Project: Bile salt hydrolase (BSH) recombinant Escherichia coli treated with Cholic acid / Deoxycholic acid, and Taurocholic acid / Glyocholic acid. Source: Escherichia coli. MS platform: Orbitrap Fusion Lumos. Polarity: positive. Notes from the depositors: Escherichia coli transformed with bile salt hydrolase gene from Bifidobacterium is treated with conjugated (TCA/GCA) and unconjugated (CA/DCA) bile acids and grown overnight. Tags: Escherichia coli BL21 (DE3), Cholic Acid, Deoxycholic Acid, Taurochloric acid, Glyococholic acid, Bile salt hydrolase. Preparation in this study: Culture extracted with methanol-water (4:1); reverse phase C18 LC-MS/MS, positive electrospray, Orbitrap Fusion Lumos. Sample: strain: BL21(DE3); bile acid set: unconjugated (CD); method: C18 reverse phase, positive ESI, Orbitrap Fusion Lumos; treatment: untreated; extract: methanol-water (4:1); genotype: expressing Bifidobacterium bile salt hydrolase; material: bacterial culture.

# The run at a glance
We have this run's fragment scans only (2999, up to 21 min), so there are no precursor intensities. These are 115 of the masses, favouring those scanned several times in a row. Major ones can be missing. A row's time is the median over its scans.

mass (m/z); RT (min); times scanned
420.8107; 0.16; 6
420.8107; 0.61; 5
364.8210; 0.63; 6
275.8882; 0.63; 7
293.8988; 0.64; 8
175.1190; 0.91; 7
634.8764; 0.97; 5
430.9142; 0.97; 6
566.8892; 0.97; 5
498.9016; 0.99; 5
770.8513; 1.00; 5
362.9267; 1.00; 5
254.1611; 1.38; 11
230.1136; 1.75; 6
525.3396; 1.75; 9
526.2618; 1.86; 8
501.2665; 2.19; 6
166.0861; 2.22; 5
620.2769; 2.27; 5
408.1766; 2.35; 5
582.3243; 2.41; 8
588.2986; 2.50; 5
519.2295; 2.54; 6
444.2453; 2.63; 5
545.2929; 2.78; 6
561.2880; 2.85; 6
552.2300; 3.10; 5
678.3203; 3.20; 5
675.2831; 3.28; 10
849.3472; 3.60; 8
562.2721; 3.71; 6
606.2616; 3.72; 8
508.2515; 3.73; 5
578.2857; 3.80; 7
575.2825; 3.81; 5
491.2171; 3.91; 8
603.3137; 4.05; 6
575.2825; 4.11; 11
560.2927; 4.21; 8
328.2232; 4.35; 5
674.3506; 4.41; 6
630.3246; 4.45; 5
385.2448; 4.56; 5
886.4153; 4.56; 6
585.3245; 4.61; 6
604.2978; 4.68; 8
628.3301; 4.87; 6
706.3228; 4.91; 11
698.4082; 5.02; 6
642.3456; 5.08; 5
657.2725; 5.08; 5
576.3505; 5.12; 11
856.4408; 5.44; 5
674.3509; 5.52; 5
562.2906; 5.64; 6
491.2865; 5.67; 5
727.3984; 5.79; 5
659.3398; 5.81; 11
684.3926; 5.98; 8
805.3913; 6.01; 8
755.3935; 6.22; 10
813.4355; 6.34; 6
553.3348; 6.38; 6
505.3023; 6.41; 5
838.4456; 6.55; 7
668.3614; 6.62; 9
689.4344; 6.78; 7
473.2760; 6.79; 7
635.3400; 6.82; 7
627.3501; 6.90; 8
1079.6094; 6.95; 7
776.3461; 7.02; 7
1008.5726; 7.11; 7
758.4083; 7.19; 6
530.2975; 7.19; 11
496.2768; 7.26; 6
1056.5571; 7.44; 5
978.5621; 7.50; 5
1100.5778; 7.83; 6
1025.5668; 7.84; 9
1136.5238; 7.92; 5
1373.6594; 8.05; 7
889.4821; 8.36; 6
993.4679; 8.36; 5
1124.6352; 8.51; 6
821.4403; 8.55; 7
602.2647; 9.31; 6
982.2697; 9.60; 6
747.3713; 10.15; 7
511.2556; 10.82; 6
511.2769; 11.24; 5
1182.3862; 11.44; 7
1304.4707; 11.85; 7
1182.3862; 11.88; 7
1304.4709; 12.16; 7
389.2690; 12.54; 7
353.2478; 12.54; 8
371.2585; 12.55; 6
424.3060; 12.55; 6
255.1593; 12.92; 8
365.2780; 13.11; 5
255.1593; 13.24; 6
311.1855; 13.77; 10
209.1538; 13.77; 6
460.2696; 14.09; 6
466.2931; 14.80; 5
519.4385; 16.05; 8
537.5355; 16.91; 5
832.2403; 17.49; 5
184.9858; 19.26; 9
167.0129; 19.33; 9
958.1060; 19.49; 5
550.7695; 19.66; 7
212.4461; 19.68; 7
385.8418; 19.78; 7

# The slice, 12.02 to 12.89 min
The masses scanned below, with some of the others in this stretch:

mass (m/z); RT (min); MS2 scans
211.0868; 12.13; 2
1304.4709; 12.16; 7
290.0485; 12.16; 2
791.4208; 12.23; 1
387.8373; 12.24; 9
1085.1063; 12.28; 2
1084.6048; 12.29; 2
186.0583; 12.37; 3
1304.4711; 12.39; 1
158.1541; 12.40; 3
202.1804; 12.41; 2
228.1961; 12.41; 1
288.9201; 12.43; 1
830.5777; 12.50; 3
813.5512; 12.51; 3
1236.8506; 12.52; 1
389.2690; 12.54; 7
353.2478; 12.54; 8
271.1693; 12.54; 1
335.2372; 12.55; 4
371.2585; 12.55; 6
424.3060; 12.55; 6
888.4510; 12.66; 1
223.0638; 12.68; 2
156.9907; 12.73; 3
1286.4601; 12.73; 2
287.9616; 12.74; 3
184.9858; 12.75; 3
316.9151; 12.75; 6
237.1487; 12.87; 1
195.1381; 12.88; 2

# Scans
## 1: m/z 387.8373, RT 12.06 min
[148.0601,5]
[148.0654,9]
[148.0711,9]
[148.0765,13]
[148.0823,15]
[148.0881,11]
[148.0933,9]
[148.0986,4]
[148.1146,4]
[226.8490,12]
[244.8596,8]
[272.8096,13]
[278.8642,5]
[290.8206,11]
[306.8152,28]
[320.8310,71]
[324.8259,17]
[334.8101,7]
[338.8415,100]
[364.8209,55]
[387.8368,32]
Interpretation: Likely inorganic or metal-containing ion. Confidence 0.80.

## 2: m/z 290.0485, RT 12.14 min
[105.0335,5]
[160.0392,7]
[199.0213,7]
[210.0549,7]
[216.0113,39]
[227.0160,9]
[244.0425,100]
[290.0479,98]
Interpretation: Ion C14H12NO4S+, likely [M+H]+ of C14H11NO4S; structure open. Confidence 0.84.
Annotated peaks:
105.0335 C7H5O+
160.0392 C9H6NO2+
199.0213 C12H7OS+ (C2H5NO3 lost)
210.0549 C13H8NO2+ (CH4O2S lost)
216.0113 C11H6NO2S+ (C3H6O2 lost)
227.0160 C13H7O2S+ (CH5NO2 lost)
244.0425 C13H10NO2S+ (CH2O2 lost)
290.0479 C14H12NO4S+ precursor

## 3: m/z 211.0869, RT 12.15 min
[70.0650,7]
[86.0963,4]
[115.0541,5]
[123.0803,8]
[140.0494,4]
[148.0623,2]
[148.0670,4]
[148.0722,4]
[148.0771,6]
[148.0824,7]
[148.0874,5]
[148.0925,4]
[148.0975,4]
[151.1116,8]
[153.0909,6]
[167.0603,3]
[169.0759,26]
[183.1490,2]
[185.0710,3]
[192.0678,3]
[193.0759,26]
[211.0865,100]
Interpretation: Ion C13H11N2O+, likely [M+H]+ of C13H10N2O; structure open. Confidence 0.97.
Candidates for C13H10N2O [M+H]+, with the chance of each:
0.23 1-acetyl beta carboline, CC(=O)c1nccc2c1[nH]c1ccccc12
0.77 other
Annotated peaks:
115.0541 C9H7+ (C4H4N2O lost)
140.0494 C10H6N+ (C3H5NO lost)
167.0603 C11H7N2+ (C2H4O lost)
169.0759 C11H9N2+ (C2H2O lost)
185.0710 C11H9N2O+ (C2H2 lost)
192.0678 C13H8N2+•
193.0759 C13H9N2+ (H2O lost)
211.0865 C13H11N2O+ precursor

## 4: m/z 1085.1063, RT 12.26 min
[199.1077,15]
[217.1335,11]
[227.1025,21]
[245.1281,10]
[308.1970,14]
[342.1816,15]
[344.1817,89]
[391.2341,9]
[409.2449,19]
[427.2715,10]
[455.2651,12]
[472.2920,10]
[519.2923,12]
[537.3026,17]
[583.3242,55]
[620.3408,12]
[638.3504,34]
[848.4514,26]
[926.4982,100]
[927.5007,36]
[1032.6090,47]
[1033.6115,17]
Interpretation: Unknown.

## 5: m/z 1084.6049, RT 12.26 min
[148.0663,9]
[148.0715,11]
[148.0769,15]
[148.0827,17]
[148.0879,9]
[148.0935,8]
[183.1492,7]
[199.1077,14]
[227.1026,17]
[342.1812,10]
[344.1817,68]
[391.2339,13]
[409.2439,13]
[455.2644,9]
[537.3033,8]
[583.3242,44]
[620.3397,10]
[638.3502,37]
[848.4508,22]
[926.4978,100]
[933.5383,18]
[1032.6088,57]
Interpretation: No confident match or formula.

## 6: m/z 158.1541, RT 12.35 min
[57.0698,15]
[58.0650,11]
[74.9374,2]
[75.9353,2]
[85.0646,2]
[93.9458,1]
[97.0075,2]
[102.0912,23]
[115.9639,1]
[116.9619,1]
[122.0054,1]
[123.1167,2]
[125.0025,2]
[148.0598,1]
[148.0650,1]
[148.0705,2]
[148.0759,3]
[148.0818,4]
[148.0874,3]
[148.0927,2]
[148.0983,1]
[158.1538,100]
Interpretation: Ion C9H20NO+, likely [M+H]+ of C9H19NO; structure open. Confidence 0.79.
Annotated peaks:
57.0698 C4H9+
58.0650 C3H8N+
85.0646 C5H9O+ (C4H11N lost)
102.0912 C5H12NO+ (C4H8 lost)
123.1167 C9H15+ (H2O + NH3 lost)
158.1538 C9H20NO+ precursor

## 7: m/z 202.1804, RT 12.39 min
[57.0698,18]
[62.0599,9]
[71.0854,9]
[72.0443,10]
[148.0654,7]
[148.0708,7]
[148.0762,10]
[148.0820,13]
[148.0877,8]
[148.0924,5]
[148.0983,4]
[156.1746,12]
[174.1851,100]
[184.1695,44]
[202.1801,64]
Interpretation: Ion C11H24NO2+, likely [M+H]+ of C11H23NO2; structure open. Confidence 0.95. Class: Carboxylic acids and derivatives.
Candidates for C11H23NO2 [M+H]+, with the chance of each:
0.19 CCCCCCCCN(C=O)CCO (in silico)
0.81 other
Annotated peaks:
57.0698 C4H9+
62.0599 C2H8NO+
71.0854 C5H11+
72.0443 C3H6NO+
156.1746 C10H22N+ (CH2O2 lost)
174.1851 C10H24NO+ (CO lost)
184.1695 C11H22NO+ (H2O lost)
202.1801 C11H24NO2+ precursor

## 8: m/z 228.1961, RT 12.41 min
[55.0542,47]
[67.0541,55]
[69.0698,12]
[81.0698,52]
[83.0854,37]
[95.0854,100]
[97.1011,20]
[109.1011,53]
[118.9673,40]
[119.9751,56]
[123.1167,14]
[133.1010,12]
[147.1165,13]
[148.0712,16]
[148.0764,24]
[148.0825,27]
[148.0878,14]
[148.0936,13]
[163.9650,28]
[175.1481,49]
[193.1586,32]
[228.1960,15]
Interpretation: Composition C13H26NO2+; not identified further. Confidence 0.99.
Annotated peaks:
55.0542 C4H7+
67.0541 C5H7+
69.0698 C5H9+
81.0698 C6H9+
83.0854 C6H11+
95.0854 C7H11+
97.1011 C7H13+
109.1011 C8H13+
123.1167 C9H15+
133.1010 C10H13+
147.1165 C11H15+
175.1481 C13H19+ (2 H2O + NH3 lost)
193.1586 C13H21O+ (H2O + NH3 lost)
228.1960 C13H26NO2+ precursor

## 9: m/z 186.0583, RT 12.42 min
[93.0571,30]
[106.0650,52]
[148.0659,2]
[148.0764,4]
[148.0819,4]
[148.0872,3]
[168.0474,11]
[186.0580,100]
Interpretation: Ion C8H12NO2S+, likely [M+H]+ of C8H11NO2S; structure open. Confidence 0.79. Class: Pyridines and derivatives.
Annotated peaks:
93.0571 C6H7N+•
106.0650 C7H8N+ (CH4O2S lost)
168.0474 C8H10NOS+ (H2O lost)
186.0580 C8H12NO2S+ precursor

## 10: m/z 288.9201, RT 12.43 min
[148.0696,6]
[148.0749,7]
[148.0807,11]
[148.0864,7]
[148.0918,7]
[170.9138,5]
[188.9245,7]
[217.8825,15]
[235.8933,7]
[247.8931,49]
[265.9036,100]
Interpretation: Likely inorganic or metal-containing ion. Confidence 0.80.

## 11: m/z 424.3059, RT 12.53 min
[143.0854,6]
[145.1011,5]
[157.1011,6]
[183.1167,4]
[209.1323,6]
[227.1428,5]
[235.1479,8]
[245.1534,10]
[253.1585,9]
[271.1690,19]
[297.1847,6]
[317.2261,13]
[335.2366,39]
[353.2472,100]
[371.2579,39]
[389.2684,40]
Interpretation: Tentatively 7-Ketodeoxycholic acid, CC(CCC(=O)O)C1CCC2C3C(=O)CC4CC(O)CCC4(C)C3CC(O)C12C (C24H38O5, [M+NH4]+). Confidence 0.66. Class: Steroids and steroid derivatives.
Candidates for C24H38O5 [M+NH4]+, with the chance of each:
0.66 7-Ketodeoxycholic acid, CC(CCC(=O)O)C1CCC2C3C(=O)CC4CC(O)CCC4(C)C3CC(O)C12C
0.34 other
Annotated peaks:
143.0854 C11H11+
145.1011 C11H13+
157.1011 C12H13+
183.1167 C14H15+
209.1323 C16H17+
227.1428 C16H19O+
335.2366 C24H31O+
353.2472 C24H33O2+
371.2579 C24H35O3+ (2 H2O + NH3 lost)
389.2684 C24H37O4+ (H2O + NH3 lost)

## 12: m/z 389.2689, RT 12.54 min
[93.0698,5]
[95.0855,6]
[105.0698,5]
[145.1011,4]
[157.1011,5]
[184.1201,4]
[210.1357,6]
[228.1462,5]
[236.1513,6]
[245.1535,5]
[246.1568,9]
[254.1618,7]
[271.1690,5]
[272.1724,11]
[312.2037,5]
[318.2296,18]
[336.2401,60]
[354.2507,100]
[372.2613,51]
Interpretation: Composition C24H37O4+; not identified further. Some main peaks are unassigned, so the spectrum may be mixed.

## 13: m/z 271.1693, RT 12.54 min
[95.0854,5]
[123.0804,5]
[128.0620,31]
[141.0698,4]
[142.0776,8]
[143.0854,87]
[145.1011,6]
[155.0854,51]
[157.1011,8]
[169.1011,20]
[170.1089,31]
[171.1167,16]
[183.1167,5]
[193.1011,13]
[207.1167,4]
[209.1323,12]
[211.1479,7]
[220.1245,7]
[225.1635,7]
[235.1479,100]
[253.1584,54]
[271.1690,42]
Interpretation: Composition C18H23O2+; not identified further. Confidence 0.99.
Annotated peaks:
95.0854 C7H11+
123.0804 C8H11O+
128.0620 C10H8+•
141.0698 C11H9+
143.0854 C11H11+
145.1011 C11H13+
155.0854 C12H11+
157.1011 C12H13+
169.1011 C13H13+
170.1089 C13H14+•
171.1167 C13H15+
183.1167 C14H15+ (C4H8O2 lost)
193.1011 C15H13+
207.1167 C16H15+
209.1323 C16H17+ (C2H6O2 lost)
211.1479 C16H19+ (C2H4O2 lost)
225.1635 C17H21+ (CH2O2 lost)
235.1479 C18H19+ (2 H2O lost)
253.1584 C18H21O+ (H2O lost)
271.1690 C18H23O2+ precursor

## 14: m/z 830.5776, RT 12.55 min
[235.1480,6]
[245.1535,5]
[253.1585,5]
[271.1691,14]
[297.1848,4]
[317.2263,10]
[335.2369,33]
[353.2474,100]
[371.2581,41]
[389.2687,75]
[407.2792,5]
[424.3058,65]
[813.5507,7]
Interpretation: Comes out with scan 11, and together they fit one molecule, C24H38O5, as [M+NH4]+ there and [2M+NH4]+ here. The ion is then C48H80NO10+.
Annotated peaks:
235.1480 C18H19+
245.1535 C16H21O2+
253.1585 C18H21O+
271.1691 C18H23O2+
297.1848 C20H25O2+
317.2263 C24H29+
335.2369 C24H31O+
353.2474 C24H33O2+
371.2581 C24H35O3+
389.2687 C24H37O4+
407.2792 C24H39O5+
424.3058 C24H42NO5+
813.5507 C48H77O10+ (NH3 lost)

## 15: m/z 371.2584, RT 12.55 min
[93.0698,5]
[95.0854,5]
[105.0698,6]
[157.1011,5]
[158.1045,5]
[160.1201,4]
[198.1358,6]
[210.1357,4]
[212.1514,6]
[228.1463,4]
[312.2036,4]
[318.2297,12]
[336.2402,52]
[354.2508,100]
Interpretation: Composition C24H35O3+; not identified further. This scan alone may not settle the call. Some main peaks are unassigned, so the spectrum may be mixed.

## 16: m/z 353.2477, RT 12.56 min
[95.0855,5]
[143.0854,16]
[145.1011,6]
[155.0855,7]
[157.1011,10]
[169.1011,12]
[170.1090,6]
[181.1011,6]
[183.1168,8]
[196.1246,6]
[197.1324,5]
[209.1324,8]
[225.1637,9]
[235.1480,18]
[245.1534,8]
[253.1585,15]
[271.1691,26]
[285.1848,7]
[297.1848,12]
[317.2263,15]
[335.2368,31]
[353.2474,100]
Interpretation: Composition C24H33O2+; not identified further. Confidence 0.99. Class: Steroids and steroid derivatives.
Annotated peaks:
95.0855 C7H11+
143.0854 C11H11+
145.1011 C11H13+
155.0855 C12H11+
157.1011 C12H13+
169.1011 C13H13+
170.1090 C13H14+•
181.1011 C14H13+
183.1168 C14H15+
196.1246 C15H16+•
197.1324 C15H17+
209.1324 C16H17+
225.1637 C17H21+
235.1480 C18H19+
245.1534 C16H21O2+
253.1585 C18H21O+
271.1691 C18H23O2+ (C6H10 lost)
285.1848 C19H25O2+ (C5H8 lost)
297.1848 C20H25O2+ (C4H8 lost)
317.2263 C24H29+ (2 H2O lost)
335.2368 C24H31O+ (H2O lost)
353.2474 C24H33O2+ precursor

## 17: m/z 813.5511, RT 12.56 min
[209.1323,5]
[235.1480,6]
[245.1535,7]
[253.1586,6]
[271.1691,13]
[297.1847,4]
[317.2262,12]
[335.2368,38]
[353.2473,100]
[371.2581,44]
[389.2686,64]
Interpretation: Composition C48H77O10+; not identified further. Confidence 1.00. Class: Steroids and steroid derivatives.
Annotated peaks:
209.1323 C16H17+
235.1480 C18H19+
245.1535 C16H21O2+
253.1586 C18H21O+
271.1691 C18H23O2+
297.1847 C20H25O2+
317.2262 C24H29+
335.2368 C24H31O+
353.2473 C24H33O2+
371.2581 C24H35O3+
389.2686 C24H37O4+

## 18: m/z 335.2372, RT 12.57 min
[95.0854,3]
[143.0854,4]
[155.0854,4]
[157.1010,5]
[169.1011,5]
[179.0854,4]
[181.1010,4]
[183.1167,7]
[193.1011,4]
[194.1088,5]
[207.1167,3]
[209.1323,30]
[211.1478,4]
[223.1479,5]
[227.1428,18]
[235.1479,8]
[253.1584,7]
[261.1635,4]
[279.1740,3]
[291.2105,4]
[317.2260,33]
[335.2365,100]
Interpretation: Best ion formula, uncertain: C24H31O+. May be an in-source fragment. Confidence 0.85.
Annotated peaks:
95.0854 C7H11+
143.0854 C11H11+
155.0854 C12H11+
157.1010 C12H13+
169.1011 C13H13+
179.0854 C14H11+
181.1010 C14H13+
183.1167 C14H15+
193.1011 C15H13+
194.1088 C15H14+•
207.1167 C16H15+
209.1323 C16H17+
211.1478 C16H19+
223.1479 C17H19+
227.1428 C16H19O+
235.1479 C18H19+
253.1584 C18H21O+ (C6H10 lost)
261.1635 C20H21+ (C4H10O lost)
279.1740 C20H23O+ (C4H8 lost)
291.2105 C22H27+ (C2H4O lost)
317.2260 C24H29+ (H2O lost)
335.2365 C24H31O+ precursor

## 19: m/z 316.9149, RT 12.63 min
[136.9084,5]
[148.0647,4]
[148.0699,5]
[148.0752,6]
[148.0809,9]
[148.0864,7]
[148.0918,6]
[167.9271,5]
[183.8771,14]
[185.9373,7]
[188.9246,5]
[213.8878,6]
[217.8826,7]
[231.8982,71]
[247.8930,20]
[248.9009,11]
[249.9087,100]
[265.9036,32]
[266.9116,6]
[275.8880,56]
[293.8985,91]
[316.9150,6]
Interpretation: Likely inorganic or metal-containing ion. Confidence 0.80.

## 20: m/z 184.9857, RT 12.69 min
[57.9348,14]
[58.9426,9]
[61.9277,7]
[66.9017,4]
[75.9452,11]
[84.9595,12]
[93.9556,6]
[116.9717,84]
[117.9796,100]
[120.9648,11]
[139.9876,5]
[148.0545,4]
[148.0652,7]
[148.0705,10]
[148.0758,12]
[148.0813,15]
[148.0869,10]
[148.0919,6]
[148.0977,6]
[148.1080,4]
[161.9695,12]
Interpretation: Likely inorganic or metal-containing ion. This scan alone may not settle the call. Confidence 0.78.

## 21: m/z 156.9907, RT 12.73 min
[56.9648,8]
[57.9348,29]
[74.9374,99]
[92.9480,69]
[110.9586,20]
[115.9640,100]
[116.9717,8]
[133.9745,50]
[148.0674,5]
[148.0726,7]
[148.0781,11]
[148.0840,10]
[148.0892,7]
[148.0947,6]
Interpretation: Likely inorganic or metal-containing ion. Confidence 0.80.

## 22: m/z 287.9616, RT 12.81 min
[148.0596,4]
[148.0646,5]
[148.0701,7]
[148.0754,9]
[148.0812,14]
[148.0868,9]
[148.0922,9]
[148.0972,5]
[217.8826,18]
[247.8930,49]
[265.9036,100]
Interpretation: Likely inorganic or metal-containing ion. Confidence 0.80.

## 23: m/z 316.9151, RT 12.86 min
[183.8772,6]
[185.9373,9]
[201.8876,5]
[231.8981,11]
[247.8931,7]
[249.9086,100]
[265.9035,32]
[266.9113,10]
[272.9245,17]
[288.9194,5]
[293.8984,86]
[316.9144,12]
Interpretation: Likely inorganic or metal-containing ion. Confidence 0.80.

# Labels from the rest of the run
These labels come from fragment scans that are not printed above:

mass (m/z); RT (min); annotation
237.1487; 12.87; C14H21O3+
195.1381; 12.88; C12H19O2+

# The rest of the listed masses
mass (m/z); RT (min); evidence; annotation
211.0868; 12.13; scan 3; probably C13H10N2O [M+H]+
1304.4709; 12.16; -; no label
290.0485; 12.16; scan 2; probably C14H11NO4S [M+H]+
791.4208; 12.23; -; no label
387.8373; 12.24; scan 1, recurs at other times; probably an inorganic or metal-containing ion (perhaps background, or a peak's tail)
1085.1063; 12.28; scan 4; no label
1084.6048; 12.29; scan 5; no label
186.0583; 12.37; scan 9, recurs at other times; probably C8H11NO2S [M+H]+ (perhaps background, or a peak's tail)
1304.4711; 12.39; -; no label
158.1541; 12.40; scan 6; probably C9H19NO [M+H]+
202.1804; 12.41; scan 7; probably C11H23NO2 [M+H]+
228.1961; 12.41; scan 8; C13H26NO2+
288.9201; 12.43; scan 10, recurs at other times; probably an inorganic or metal-containing ion (perhaps background, or a peak's tail)
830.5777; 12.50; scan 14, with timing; probably [2M+NH4]+ of the molecule that gives 424.3060 (tentatively 7-Ketodeoxycholic acid)
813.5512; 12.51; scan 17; C48H77O10+
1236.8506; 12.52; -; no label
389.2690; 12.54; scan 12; probably C24H37O4+ (the spectrum may be mixed)
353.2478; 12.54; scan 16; C24H33O2+
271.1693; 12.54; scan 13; C18H23O2+
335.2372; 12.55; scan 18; tentatively C24H31O+
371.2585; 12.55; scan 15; probably C24H35O3+ (the spectrum may be mixed)
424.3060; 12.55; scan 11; tentatively 7-Ketodeoxycholic acid, C24H38O5 [M+NH4]+
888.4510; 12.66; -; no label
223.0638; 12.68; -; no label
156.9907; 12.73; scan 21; probably an inorganic or metal-containing ion
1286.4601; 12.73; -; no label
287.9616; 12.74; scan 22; probably an inorganic or metal-containing ion
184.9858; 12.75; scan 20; probably an inorganic or metal-containing ion
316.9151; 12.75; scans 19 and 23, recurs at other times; probably an inorganic or metal-containing ion (perhaps background, or a peak's tail)

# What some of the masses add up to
- At 12.55 min, 2 masses probably come from one molecule, tentatively 7-Ketodeoxycholic acid (C24H38O5): 424.3060 [M+NH4]+ and 830.5777 [2M+NH4]+.